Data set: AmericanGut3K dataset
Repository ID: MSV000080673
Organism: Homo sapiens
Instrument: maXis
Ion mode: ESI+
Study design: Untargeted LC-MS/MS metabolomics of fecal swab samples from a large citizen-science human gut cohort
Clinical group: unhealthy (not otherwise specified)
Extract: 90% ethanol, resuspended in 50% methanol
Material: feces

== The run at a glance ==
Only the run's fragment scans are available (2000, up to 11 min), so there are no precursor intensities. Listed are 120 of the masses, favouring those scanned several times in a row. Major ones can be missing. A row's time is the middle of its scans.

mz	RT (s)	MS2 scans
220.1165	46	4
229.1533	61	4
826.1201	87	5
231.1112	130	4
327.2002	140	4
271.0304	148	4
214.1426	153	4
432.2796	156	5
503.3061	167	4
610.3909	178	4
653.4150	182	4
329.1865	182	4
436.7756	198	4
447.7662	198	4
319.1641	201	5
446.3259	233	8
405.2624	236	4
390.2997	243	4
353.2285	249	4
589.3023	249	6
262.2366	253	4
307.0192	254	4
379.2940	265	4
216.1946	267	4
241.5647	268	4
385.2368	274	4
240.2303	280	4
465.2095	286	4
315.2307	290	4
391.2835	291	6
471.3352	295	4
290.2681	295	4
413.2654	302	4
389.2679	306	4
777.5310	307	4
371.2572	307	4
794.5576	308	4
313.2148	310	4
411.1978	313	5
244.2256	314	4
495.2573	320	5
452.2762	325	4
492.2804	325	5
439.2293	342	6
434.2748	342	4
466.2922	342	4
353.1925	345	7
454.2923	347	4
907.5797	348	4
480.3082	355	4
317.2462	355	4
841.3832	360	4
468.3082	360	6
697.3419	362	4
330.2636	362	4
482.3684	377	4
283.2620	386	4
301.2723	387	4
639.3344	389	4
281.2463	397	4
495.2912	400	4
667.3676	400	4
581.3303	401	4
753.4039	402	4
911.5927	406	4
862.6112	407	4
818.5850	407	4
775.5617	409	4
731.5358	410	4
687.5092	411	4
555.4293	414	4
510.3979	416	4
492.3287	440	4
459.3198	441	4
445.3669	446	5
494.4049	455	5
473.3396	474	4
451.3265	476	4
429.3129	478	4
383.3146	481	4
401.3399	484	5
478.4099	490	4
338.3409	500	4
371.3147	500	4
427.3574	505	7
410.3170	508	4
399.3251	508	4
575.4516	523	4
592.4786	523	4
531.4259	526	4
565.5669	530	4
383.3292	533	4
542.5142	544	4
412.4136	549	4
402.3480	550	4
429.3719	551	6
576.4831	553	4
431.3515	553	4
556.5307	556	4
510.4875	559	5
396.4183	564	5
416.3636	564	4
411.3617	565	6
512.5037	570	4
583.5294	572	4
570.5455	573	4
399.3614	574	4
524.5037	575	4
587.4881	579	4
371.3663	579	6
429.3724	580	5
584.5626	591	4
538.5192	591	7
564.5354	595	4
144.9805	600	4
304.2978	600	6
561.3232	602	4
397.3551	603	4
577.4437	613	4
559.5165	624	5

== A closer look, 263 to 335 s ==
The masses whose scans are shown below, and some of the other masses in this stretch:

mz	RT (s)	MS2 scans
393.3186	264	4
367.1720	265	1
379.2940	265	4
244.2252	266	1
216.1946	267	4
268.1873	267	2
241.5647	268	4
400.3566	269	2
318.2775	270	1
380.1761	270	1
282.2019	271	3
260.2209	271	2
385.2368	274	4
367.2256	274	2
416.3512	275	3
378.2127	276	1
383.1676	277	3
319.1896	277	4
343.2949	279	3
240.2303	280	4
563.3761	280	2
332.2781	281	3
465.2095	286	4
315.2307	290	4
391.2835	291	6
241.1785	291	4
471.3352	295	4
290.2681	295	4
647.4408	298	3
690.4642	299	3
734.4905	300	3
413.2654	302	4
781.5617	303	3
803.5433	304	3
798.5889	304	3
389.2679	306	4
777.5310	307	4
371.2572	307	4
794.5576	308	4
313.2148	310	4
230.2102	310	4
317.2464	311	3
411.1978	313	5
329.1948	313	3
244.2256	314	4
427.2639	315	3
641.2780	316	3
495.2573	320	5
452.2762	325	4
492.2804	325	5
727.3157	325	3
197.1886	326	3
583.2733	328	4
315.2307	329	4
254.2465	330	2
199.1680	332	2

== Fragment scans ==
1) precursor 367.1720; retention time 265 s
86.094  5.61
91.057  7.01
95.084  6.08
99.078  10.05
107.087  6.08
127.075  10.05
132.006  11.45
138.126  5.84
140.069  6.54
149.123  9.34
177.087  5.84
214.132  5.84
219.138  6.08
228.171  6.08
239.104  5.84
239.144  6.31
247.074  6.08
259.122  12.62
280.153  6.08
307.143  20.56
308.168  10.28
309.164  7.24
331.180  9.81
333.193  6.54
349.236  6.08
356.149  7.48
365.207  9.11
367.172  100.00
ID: Ion formula probably C17H28NaO7+. This scan alone may not settle the call.

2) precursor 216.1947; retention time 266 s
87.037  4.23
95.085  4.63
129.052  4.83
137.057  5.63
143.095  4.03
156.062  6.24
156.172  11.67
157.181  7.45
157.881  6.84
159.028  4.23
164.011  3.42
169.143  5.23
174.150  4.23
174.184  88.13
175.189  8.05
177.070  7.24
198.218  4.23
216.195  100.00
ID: C12H26NO2+; most likely C12H25NO2 as [M+H]+. No structure assigned. This scan alone may not settle the call.
Possible structures for C12H25NO2 [M+H]+ (probability):
- CCCCCCCCN(CCO)C(C)=O (in silico) (0.18)
- other (0.82)
Peak assignments:
- 95.085 C7H11+
- 174.184 C10H24NO+
- 216.195 precursor

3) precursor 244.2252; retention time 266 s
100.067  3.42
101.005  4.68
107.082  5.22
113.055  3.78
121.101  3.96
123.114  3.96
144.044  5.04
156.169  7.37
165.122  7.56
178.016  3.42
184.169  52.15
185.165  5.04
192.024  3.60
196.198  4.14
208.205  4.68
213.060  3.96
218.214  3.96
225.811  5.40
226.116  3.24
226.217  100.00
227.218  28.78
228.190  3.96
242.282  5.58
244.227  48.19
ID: C14H30NO2+; most likely C14H29NO2 as [M+H]+. No structure assigned.

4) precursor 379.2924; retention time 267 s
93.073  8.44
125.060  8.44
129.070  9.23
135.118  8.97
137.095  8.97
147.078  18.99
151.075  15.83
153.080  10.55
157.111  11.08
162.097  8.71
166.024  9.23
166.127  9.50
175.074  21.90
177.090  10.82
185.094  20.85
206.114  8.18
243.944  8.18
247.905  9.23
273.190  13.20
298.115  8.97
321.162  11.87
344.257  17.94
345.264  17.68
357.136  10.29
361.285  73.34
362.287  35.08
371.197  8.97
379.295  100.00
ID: Ion formula probably C22H39N2O3+. This scan alone may not settle the call.
Peak assignments:
- 129.070 C10H9+
- 137.095 C9H13O+
- 175.074 C11H11O2+
- 177.090 C11H13O2+
- 185.094 C13H13O+
- 344.257 C22H34NO2+
- 361.285 C22H37N2O2+
- 379.295 precursor

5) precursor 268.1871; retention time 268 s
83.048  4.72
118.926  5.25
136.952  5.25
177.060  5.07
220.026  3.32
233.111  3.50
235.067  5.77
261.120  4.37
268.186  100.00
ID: Ion formula probably C13H27NNaO3+. Another ion of the same compound would help confirm this.

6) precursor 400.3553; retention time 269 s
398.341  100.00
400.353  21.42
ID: Ion formula C27H46NO+; adduct and structure open. This scan alone may not settle the call.

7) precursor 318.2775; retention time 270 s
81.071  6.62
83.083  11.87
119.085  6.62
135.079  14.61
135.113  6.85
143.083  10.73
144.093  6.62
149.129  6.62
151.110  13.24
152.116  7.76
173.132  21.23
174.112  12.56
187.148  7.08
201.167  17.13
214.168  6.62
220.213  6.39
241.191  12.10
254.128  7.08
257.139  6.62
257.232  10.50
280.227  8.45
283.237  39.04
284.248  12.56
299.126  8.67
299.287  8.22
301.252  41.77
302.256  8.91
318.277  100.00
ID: Ion formula C21H36NO+; adduct and structure open.

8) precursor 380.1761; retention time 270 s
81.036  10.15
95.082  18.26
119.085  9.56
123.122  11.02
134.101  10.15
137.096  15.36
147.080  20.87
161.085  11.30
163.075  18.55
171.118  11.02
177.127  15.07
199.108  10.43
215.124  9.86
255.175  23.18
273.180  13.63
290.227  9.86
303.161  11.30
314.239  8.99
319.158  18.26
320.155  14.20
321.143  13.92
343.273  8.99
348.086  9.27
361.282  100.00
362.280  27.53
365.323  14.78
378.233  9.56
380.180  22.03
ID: Ion formula probably C18H28NaO7+. The selected precursor is its M+1 isotope peak.

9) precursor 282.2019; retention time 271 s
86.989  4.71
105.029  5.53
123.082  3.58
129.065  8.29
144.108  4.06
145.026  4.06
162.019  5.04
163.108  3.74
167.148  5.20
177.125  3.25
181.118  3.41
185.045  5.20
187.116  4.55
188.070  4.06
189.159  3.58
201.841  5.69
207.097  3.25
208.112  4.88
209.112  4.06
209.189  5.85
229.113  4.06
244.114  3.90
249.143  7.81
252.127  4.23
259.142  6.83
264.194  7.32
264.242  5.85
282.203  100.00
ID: Ion formula probably C14H29NNaO3+. Another ion of the same compound would help confirm this.

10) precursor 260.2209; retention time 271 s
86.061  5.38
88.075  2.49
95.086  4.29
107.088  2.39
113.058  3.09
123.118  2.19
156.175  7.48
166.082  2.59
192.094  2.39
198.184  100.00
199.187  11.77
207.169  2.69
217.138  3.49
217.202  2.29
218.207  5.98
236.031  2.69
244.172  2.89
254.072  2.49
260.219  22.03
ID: C14H30NO3+; most likely C14H29NO3 as [M+H]+. No structure assigned. This scan alone may not settle the call.
Peak assignments:
- 198.184 C12H24NO+
- 260.219 precursor

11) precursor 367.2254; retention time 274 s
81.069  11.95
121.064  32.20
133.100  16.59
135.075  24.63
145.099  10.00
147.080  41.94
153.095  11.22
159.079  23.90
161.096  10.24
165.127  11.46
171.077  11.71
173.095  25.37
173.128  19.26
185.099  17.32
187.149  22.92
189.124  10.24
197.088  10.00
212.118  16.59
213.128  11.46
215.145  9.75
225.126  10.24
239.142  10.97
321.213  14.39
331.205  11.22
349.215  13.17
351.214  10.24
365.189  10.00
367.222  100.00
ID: Ion formula C24H31O3+; adduct and structure open.

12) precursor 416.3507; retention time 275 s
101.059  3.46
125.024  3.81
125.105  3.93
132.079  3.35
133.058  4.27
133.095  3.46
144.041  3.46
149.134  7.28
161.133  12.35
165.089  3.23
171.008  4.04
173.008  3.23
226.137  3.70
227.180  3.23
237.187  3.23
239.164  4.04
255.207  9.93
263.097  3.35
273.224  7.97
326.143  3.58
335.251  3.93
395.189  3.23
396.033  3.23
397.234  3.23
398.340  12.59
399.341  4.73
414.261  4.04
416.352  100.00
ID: [M+H]+ of C27H45NO2; best candidate, uncertain: Tomatidine, CC1CCC2(NC1)OC1CC3C4CCC5CC(O)CCC5(C)C4CCC3(C)C1C2C.

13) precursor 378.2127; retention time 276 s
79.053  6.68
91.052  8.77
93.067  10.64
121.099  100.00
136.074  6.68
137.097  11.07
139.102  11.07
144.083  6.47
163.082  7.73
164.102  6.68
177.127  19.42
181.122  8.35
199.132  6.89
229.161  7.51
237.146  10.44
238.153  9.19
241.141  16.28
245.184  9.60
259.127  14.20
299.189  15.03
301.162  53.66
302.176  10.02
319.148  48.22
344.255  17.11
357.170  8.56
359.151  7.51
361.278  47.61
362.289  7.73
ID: Ion formula probably C17H32NO8+. This scan alone may not settle the call.
Possible structures for C17H28O8 [M+NH4]+ (probability):
- C=CC(C)(CCC=C(C)C(=O)OC)OC1OC(CO)C(O)C(O)C1O (0.11)
- other (0.89)
Peak assignments:
- 79.053 C6H7+
- 91.052 C7H7+
- 121.099 C9H13+
- 177.127 C12H17O+
- 181.122 C11H17O2+
- 199.132 C11H19O3+
- 237.146 C14H21O3+
- 241.141 C13H21O4+
- 301.162 C15H25O6+

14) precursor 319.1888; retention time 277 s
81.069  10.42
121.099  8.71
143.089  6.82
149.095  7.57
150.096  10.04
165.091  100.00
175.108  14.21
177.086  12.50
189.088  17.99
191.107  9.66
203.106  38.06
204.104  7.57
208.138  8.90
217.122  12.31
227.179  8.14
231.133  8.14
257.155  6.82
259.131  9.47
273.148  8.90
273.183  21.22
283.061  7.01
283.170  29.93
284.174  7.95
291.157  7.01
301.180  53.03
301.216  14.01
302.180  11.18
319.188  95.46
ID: C19H27O4+; most likely C19H26O4 as [M+H]+. No structure assigned.
Peak assignments:
- 81.069 C6H9+
- 121.099 C9H13+
- 149.095 C10H13O+
- 165.091 C10H13O2+
- 189.088 C12H13O2+
- 203.106 C13H15O2+
- 217.122 C14H17O2+
- 227.179 C17H23+
- 259.131 C16H19O3+
- 273.148 C17H21O3+
- 273.183 C18H25O2+
- 291.157 C17H23O4+
- 319.188 precursor

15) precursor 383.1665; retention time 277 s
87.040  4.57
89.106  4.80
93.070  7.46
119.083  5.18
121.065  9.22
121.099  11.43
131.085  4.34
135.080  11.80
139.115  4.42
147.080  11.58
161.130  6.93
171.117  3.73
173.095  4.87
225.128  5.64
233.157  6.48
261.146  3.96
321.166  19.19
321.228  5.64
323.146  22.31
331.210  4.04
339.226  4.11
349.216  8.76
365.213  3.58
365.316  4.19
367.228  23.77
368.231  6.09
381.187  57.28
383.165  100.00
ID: Ion formula probably C17H28NaO8+.

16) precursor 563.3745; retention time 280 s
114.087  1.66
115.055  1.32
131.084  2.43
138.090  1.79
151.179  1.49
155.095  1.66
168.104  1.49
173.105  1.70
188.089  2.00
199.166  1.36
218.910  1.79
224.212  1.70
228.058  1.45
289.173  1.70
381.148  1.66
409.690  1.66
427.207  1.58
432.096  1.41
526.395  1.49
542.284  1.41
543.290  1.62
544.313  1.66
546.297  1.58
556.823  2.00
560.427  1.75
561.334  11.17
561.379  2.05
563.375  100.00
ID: Ion formula C27H56NaO10+; adduct and structure open. Another ion of the same compound would help confirm this.

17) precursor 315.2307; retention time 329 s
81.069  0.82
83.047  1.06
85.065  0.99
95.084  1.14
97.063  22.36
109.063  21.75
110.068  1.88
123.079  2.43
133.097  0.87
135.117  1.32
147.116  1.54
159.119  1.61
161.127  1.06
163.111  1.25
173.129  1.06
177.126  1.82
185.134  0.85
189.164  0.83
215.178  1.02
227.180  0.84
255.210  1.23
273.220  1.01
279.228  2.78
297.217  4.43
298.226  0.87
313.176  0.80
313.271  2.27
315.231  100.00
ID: Likely progesterone, CC(=O)C1CCC2C3CCC4=CC(=O)CCC4(C)C3CCC12C (C21H30O2, [M+H]+). Likely class: Steroids and steroid derivatives.
Possible structures for C21H30O2 [M+H]+ (probability):
- progesterone, CC(=O)C1CCC2C3CCC4=CC(=O)CCC4(C)C3CCC12C (0.83)
- other (0.17)
Peak assignments:
- 83.047 C5H7O+
- 95.084 C7H11+
- 97.063 C6H9O+
- 109.063 C7H9O+
- 123.079 C8H11O+
- 147.116 C11H15+
- 163.111 C11H15O+
- 177.126 C12H17O+
- 215.178 C16H23+
- 255.210 C19H27+
- 273.220 C19H29O+
- 297.217 C21H29O+
- 315.231 precursor

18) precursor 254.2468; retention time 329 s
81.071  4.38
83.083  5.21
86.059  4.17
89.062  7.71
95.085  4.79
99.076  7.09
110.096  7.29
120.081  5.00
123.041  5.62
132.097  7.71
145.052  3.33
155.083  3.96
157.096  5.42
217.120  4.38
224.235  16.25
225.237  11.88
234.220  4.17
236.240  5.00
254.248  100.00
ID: Neutral losses: CH2O to 224.235. By mass alone: 110.096 C7H12N+, 95.085 C7H11+, 86.059 C4H8NO+.

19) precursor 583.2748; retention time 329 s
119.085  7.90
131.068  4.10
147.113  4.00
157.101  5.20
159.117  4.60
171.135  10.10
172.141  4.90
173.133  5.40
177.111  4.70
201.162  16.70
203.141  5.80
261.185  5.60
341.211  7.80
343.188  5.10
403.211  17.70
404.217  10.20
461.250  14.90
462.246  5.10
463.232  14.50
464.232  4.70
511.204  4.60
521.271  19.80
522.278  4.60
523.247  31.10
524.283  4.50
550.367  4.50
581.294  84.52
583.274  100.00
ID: Neutral losses: C6H12O6 to 403.211. By mass alone: 159.117 C12H15+, 157.101 C12H13+, 119.085 C9H11+.

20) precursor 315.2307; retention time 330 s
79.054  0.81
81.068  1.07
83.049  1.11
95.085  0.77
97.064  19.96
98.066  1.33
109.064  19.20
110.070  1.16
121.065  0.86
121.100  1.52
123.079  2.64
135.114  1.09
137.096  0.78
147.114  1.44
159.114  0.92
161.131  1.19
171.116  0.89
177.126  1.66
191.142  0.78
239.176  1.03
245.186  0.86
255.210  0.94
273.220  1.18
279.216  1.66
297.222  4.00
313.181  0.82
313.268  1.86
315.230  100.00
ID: Likely progesterone, CC(=O)C1CCC2C3CCC4=CC(=O)CCC4(C)C3CCC12C (C21H30O2, [M+H]+).
Possible structures for C21H30O2 [M+H]+ (probability):
- progesterone, CC(=O)C1CCC2C3CCC4=CC(=O)CCC4(C)C3CCC12C (0.82)
- other (0.18)
Peak assignments:
- 79.054 C6H7+
- 83.049 C5H7O+
- 97.064 C6H9O+
- 109.064 C7H9O+
- 121.065 C8H9O+
- 121.100 C9H13+
- 123.079 C8H11O+
- 161.131 C12H17+
- 171.116 C13H15+
- 177.126 C12H17O+
- 239.176 C18H23+
- 245.186 C17H25O+
- 255.210 C19H27+
- 273.220 C19H29O+
- 315.230 precursor

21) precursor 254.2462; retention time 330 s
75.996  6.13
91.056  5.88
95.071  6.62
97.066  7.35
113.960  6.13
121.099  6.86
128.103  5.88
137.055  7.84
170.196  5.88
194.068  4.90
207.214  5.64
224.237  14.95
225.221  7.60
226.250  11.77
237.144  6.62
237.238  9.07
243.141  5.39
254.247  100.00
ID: Ion formula probably C16H32NO+. This scan alone may not settle the call.

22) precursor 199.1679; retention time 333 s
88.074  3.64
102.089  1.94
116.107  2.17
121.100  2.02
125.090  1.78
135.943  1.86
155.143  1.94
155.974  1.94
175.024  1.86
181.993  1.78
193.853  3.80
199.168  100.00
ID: Ion formula probably C12H23O2+. This scan alone may not settle the call.

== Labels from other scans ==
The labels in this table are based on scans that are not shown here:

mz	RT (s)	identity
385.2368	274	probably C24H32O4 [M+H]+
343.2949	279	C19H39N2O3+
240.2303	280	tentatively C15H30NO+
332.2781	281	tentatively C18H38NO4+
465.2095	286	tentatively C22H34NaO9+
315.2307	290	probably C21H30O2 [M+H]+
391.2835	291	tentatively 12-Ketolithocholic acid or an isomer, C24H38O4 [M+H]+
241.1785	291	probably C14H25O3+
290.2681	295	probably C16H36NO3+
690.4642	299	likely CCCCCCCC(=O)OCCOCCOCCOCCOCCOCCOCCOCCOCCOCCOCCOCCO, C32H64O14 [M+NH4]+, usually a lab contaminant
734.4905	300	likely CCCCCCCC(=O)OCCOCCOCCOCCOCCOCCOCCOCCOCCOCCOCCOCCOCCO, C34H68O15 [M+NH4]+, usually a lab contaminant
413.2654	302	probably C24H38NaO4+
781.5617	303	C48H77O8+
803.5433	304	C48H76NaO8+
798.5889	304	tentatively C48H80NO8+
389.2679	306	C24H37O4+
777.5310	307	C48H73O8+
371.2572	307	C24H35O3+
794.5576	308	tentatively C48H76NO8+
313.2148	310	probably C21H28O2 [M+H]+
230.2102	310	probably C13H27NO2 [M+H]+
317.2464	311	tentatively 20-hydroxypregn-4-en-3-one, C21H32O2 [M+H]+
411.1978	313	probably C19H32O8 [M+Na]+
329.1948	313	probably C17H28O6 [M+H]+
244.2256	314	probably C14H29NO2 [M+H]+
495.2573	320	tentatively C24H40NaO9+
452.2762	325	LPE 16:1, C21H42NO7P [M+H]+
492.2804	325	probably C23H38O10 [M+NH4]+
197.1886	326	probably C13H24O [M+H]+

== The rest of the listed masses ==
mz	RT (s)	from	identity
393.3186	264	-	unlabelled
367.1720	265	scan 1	tentatively C17H28NaO7+
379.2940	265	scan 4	tentatively C22H39N2O3+
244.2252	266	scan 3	probably C14H29NO2 [M+H]+
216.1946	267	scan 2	probably C12H25NO2 [M+H]+
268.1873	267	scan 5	tentatively C13H27NNaO3+
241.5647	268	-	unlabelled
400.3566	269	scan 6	probably C27H46NO+
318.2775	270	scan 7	probably C21H36NO+
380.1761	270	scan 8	perhaps an isotope peak of C18H28NaO7+
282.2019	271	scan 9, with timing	probably [M+Na]+ of the molecule that gives 260.2209 (C14H29NO3)
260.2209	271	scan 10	probably C14H29NO3 [M+H]+
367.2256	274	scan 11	probably C24H31O3+
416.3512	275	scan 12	tentatively Tomatidine, C27H45NO2 [M+H]+
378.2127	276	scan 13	tentatively C17H32NO8+
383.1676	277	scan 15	tentatively C17H28NaO8+
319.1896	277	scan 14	probably C19H26O4 [M+H]+
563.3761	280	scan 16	probably C27H56NaO10+
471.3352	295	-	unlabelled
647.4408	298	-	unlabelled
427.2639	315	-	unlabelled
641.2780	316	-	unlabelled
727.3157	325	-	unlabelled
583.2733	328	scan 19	unlabelled
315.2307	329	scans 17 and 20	likely progesterone, C21H30O2 [M+H]+
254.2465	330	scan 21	tentatively C16H32NO+
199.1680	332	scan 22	tentatively C12H23O2+

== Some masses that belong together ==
- At 271 s, 2 masses probably come from one molecule, C14H29NO3: 260.2209 [M+H]+ and 282.2019 [M+Na]+.